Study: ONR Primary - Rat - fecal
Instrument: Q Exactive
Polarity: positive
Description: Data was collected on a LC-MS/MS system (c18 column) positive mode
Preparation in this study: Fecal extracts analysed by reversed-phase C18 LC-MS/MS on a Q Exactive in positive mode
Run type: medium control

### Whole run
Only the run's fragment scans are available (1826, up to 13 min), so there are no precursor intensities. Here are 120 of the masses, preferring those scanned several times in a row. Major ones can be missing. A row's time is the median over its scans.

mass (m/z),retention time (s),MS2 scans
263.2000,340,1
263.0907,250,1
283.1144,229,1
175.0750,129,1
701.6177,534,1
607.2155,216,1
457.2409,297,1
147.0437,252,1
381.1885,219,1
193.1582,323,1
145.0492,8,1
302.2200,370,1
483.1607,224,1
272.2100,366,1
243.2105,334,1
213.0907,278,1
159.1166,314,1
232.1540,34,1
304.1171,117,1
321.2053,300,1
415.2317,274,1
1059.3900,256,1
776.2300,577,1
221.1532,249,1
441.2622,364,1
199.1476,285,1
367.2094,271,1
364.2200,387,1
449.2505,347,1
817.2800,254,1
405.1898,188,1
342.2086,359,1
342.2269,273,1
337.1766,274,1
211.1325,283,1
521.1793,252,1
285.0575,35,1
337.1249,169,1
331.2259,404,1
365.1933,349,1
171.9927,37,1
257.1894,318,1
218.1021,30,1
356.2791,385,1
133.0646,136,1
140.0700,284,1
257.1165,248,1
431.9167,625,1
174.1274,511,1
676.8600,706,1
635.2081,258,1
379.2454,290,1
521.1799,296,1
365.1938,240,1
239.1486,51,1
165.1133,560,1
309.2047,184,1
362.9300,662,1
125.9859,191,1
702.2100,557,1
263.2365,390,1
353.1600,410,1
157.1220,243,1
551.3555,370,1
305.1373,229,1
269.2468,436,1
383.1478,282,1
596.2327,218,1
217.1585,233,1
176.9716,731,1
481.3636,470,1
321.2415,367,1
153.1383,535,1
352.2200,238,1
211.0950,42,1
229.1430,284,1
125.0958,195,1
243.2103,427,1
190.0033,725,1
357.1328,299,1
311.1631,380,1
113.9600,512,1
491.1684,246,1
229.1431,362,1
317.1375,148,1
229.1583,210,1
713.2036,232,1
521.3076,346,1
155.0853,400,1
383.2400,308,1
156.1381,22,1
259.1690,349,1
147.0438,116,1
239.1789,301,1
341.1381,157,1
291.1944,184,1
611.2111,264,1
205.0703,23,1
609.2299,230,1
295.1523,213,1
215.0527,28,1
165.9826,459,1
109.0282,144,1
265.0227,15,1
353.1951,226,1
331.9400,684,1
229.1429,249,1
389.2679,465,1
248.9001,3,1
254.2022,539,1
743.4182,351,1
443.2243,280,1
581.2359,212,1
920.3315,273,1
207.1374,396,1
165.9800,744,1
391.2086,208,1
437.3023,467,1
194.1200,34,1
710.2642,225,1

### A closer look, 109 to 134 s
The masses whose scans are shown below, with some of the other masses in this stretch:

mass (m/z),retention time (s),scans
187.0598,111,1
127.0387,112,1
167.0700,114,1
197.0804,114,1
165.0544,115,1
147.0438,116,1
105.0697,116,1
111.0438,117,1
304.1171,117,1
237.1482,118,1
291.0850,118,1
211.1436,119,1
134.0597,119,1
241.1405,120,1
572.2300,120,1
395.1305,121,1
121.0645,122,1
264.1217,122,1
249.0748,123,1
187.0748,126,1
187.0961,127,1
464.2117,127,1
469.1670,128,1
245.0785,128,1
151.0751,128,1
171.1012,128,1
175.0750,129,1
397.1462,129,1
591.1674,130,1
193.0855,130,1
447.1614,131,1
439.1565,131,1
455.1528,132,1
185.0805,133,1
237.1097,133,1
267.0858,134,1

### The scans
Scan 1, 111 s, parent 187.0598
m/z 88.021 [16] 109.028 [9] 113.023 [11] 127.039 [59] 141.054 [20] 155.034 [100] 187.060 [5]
Ion C8H11O5+, likely [M+H]+ of C8H10O5; structure open.
Ranked candidates for C8H10O5 [M+H]+: 5,6-dimethoxybenzene-1,2,4-triol, COc1c(O)cc(O)c(O)c1OC, p=8%; 3,6-dimethoxybenzene-1,2,4-triol, COc1cc(O)c(OC)c(O)c1O (in silico), p=7%; 2,4-dimethoxybenzene-1,3,5-triol, COc1c(O)cc(O)c(OC)c1O, p=4%; 4R-Talactone B, COC(=O)CC1=C(O)C(=O)OC1C, p=4%; none of these, p=77%

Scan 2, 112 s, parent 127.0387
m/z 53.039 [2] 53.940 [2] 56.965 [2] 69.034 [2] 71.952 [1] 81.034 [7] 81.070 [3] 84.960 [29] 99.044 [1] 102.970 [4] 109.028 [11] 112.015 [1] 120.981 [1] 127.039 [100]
The ion is C6H7O3+. May be an in-source fragment.

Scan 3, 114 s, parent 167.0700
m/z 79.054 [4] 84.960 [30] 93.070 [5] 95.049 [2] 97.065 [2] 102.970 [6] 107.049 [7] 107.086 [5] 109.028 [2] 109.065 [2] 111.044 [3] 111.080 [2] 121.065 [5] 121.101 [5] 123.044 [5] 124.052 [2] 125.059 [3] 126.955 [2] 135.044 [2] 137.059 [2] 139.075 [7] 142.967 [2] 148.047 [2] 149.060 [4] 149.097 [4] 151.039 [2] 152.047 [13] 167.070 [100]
The ion is C9H11O3+.
Ranked candidates: Vanylglycol, COc1cc(C(O)CO)ccc1O as [M+H-H2O]+, p=26%; 2-methoxy-3,5-dimethylcyclohexa-2,5-diene-1,4-dione, COC1=C(C)C(=O)C(C)=CC1=O as [M+H]+, p=9%; none of these, p=65%

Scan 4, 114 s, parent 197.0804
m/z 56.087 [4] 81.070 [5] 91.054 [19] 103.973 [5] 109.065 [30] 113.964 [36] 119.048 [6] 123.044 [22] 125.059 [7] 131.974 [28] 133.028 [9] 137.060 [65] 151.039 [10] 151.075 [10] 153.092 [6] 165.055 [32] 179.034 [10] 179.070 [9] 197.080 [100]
The ion is C10H13O4+.

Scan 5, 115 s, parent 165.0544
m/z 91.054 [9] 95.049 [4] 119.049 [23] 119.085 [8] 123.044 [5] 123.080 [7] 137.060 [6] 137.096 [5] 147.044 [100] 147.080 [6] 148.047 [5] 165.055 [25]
The ion is C9H9O3+. Class: Cinnamic acids and derivatives.

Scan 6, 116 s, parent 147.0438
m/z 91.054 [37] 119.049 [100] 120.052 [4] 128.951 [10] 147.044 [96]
The ion is C9H7O2+.

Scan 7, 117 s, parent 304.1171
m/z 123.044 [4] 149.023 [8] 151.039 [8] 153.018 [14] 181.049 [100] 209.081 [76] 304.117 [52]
Level 4: C16H17NO5 | [M+H]+.

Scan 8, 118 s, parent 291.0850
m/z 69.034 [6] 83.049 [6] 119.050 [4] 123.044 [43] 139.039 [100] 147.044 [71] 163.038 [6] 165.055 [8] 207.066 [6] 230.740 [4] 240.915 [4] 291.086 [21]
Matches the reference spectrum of epicatechin. Formula C15H14O6, ion [M+H]+, structure Oc1cc(O)c2c(c1)OC(c1ccc(O)c(O)c1)C(O)C2. Alternative with the same formula: 3`,4,4`,5,7-Pentahydroxyflavan (Oc1cc(O)c2c(c1)OC(c1ccc(O)c(O)c1)CC2O).

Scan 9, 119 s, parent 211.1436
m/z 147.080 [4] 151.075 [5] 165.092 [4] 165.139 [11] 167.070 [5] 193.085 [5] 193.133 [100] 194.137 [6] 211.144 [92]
Ion C11H19N2O2+, likely [M+H]+ of C11H18N2O2; structure open.
Ranked candidates for C11H18N2O2 [M+H]+: 8-(1H-imidazol-5-yl)octanoic acid, O=C(O)CCCCCCCc1cnc[nH]1, p=49%; none of these, p=51%

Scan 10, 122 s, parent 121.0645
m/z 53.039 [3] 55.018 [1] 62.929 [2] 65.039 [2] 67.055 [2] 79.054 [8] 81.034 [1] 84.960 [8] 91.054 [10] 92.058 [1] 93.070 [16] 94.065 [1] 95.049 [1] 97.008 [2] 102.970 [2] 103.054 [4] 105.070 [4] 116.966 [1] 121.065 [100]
The ion is C8H9O+.

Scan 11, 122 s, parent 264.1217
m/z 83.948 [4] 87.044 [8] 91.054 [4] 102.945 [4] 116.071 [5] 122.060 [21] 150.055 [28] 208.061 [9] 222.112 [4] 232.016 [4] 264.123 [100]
Ion C14H18NO4+, likely [M+H]+ of C14H17NO4; structure open.

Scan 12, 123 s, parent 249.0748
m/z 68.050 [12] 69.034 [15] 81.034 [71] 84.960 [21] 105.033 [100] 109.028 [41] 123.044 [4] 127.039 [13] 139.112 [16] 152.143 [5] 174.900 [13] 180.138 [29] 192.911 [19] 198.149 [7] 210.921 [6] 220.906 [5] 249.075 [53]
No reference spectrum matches. No confident formula. By mass alone: 127.039 C6H7O3+, 109.028 C6H5O2+, 81.034 C5H5O+, 69.034 C4H5O+, 68.050 C4H6N+.

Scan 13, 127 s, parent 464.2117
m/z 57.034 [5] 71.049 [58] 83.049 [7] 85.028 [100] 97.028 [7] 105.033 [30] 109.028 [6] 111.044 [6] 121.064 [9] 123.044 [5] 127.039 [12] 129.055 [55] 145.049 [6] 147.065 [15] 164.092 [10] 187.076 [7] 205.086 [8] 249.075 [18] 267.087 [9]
Ion C20H34NO11+, likely [M+NH4]+ of C20H30O11; structure open.
Ranked candidates for C20H30O11 [M+NH4]+: crosatoside B, CC1OC(OC2C(OCCc3ccc(O)cc3)OC(CO)C(O)C2O)C(O)C(O)C1O, p=8%; CC1OC(OCC2OC(Oc3ccc(CCO)cc3)C(O)C(O)C2O)C(O)C(O)C1O, p=7%; CC1OC(OCC2OC(OCCc3ccc(O)cc3)C(O)C(O)C2O)C(O)C(O)C1O, p=5%; none of these, p=80%

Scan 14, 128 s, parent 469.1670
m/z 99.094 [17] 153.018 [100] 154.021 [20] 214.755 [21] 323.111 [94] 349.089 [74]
Elutes with scan 13, and the two masses fit one molecule, C20H30O11, as [M+NH4]+ there and [M+Na]+ here. So this ion is probably C20H30NaO11+.

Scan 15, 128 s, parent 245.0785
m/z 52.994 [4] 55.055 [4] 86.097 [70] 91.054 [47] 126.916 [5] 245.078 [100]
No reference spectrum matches. No confident formula. By mass alone: 91.054 C7H7+, 86.097 C5H12N+, 55.055 C4H7+. Often a marker: 91.054 (benzyl or tropylium), 86.097 (leucine or isoleucine immonium); isomers are possible.

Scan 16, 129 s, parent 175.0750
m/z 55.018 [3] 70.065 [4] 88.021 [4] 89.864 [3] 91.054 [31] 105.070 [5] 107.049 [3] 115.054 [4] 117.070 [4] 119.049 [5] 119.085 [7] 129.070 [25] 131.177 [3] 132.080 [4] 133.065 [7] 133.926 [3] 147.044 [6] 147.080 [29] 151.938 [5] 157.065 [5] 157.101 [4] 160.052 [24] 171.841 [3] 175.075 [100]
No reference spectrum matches. No confident formula. Losses from the precursor: CO to 147.080, C2H4 to 147.044, C2H2O to 133.065, CH2O2 to 129.070. By mass alone: 129.070 C10H9+, 119.085 C9H11+, 117.070 C9H9+, 105.070 C8H9+, 91.054 C7H7+. Often a marker: 91.054 (benzyl or tropylium); isomers are possible.

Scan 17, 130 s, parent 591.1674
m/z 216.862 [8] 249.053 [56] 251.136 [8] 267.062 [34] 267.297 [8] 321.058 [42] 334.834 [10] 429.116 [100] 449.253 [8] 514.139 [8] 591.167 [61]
[M+Na]+ of C26H32O14; a weak lead is O=C(OCc1ccccc1)c1c(OC2OC(CO)C(O)C(O)C2O)cccc1OC1OC(CO)C(O)C(O)C1O or something close to it. Class: Organooxygen compounds.
Ranked candidates for C26H32O14 [M+Na]+: O=C(OCc1ccccc1)c1c(OC2OC(CO)C(O)C(O)C2O)cccc1OC1OC(CO)C(O)C(O)C1O, p=23%; O=C(OCc1ccccc1)c1cccc(OC2OC(CO)C(O)C(O)C2O)c1OC1OC(CO)C(O)C(O)C1O, p=11%; none of these, p=66%

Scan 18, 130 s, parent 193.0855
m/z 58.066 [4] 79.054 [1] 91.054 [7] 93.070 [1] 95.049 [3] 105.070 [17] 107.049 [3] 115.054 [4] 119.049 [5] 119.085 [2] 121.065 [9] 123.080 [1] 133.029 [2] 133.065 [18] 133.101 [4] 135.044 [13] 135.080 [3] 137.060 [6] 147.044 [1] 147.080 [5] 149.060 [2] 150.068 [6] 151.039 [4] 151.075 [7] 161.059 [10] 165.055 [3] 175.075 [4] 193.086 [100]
The ion is C11H13O3+.

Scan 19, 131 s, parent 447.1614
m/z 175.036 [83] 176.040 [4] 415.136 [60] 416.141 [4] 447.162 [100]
Ion formula probably C21H28NaO9+.

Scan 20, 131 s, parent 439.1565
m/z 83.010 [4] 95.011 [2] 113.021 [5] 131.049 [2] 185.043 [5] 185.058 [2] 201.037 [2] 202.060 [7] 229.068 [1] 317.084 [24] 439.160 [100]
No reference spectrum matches. Tentative formulas, best first: C19H28NaO10+ 0.79. Top candidate: [M+Na]+ of C19H28O10.

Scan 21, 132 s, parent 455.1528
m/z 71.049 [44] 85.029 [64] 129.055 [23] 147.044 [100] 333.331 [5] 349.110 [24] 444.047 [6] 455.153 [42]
The ion is C21H27O11+.
Ranked candidates for C21H28O12 [M+H-H2O]+: CC1OC(OCC2OC(OC(=O)C=Cc3ccc(O)cc3)C(O)C(O)C2O)C(O)C(O)C1O, p=13%; none of these, p=87%

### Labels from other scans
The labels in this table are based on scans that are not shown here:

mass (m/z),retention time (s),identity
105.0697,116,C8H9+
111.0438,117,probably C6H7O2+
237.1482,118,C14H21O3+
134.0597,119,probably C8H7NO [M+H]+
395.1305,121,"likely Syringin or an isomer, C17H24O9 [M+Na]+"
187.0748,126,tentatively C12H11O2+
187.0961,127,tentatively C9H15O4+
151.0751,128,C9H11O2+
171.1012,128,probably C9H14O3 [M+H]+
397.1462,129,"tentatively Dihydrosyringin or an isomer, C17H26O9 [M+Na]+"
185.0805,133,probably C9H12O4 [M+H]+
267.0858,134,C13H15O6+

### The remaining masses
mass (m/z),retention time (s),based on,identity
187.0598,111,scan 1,probably C8H10O5 [M+H]+
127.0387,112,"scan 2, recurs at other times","probably C6H7O3+ (perhaps background, or a peak's tail)"
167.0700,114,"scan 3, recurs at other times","C9H11O3+ (perhaps background, or a peak's tail)"
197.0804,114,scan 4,C10H13O4+
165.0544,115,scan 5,C9H9O3+
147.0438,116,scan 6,C9H7O2+
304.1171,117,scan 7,probably C16H17NO5 [M+H]+
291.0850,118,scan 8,"putatively epicatechin or an isomer, C15H14O6 [M+H]+"
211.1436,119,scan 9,probably C11H18N2O2 [M+H]+
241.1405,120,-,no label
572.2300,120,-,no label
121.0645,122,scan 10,C8H9O+
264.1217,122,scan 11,probably C14H17NO4 [M+H]+
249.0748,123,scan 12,no label
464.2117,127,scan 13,probably C20H30O11 [M+NH4]+
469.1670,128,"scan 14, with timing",probably [M+Na]+ of the molecule that gives 464.2117 (C20H30O11)
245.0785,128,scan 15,no label
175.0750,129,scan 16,no label
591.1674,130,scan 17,"tentatively O=C(OCc1ccccc1)c1c(OC2OC(CO)C(O)C(O)C2O)cccc1OC1OC(CO)C(O)C(O)C1O or an isomer, C26H32O14 [M+Na]+"
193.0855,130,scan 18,C11H13O3+
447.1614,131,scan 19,tentatively C21H28NaO9+
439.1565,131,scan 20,no label
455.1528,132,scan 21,C21H27O11+
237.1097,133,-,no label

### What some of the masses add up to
- At 127 s, 2 masses probably come from one molecule, C20H30O11: 464.2117 [M+NH4]+ and 469.1670 [M+Na]+.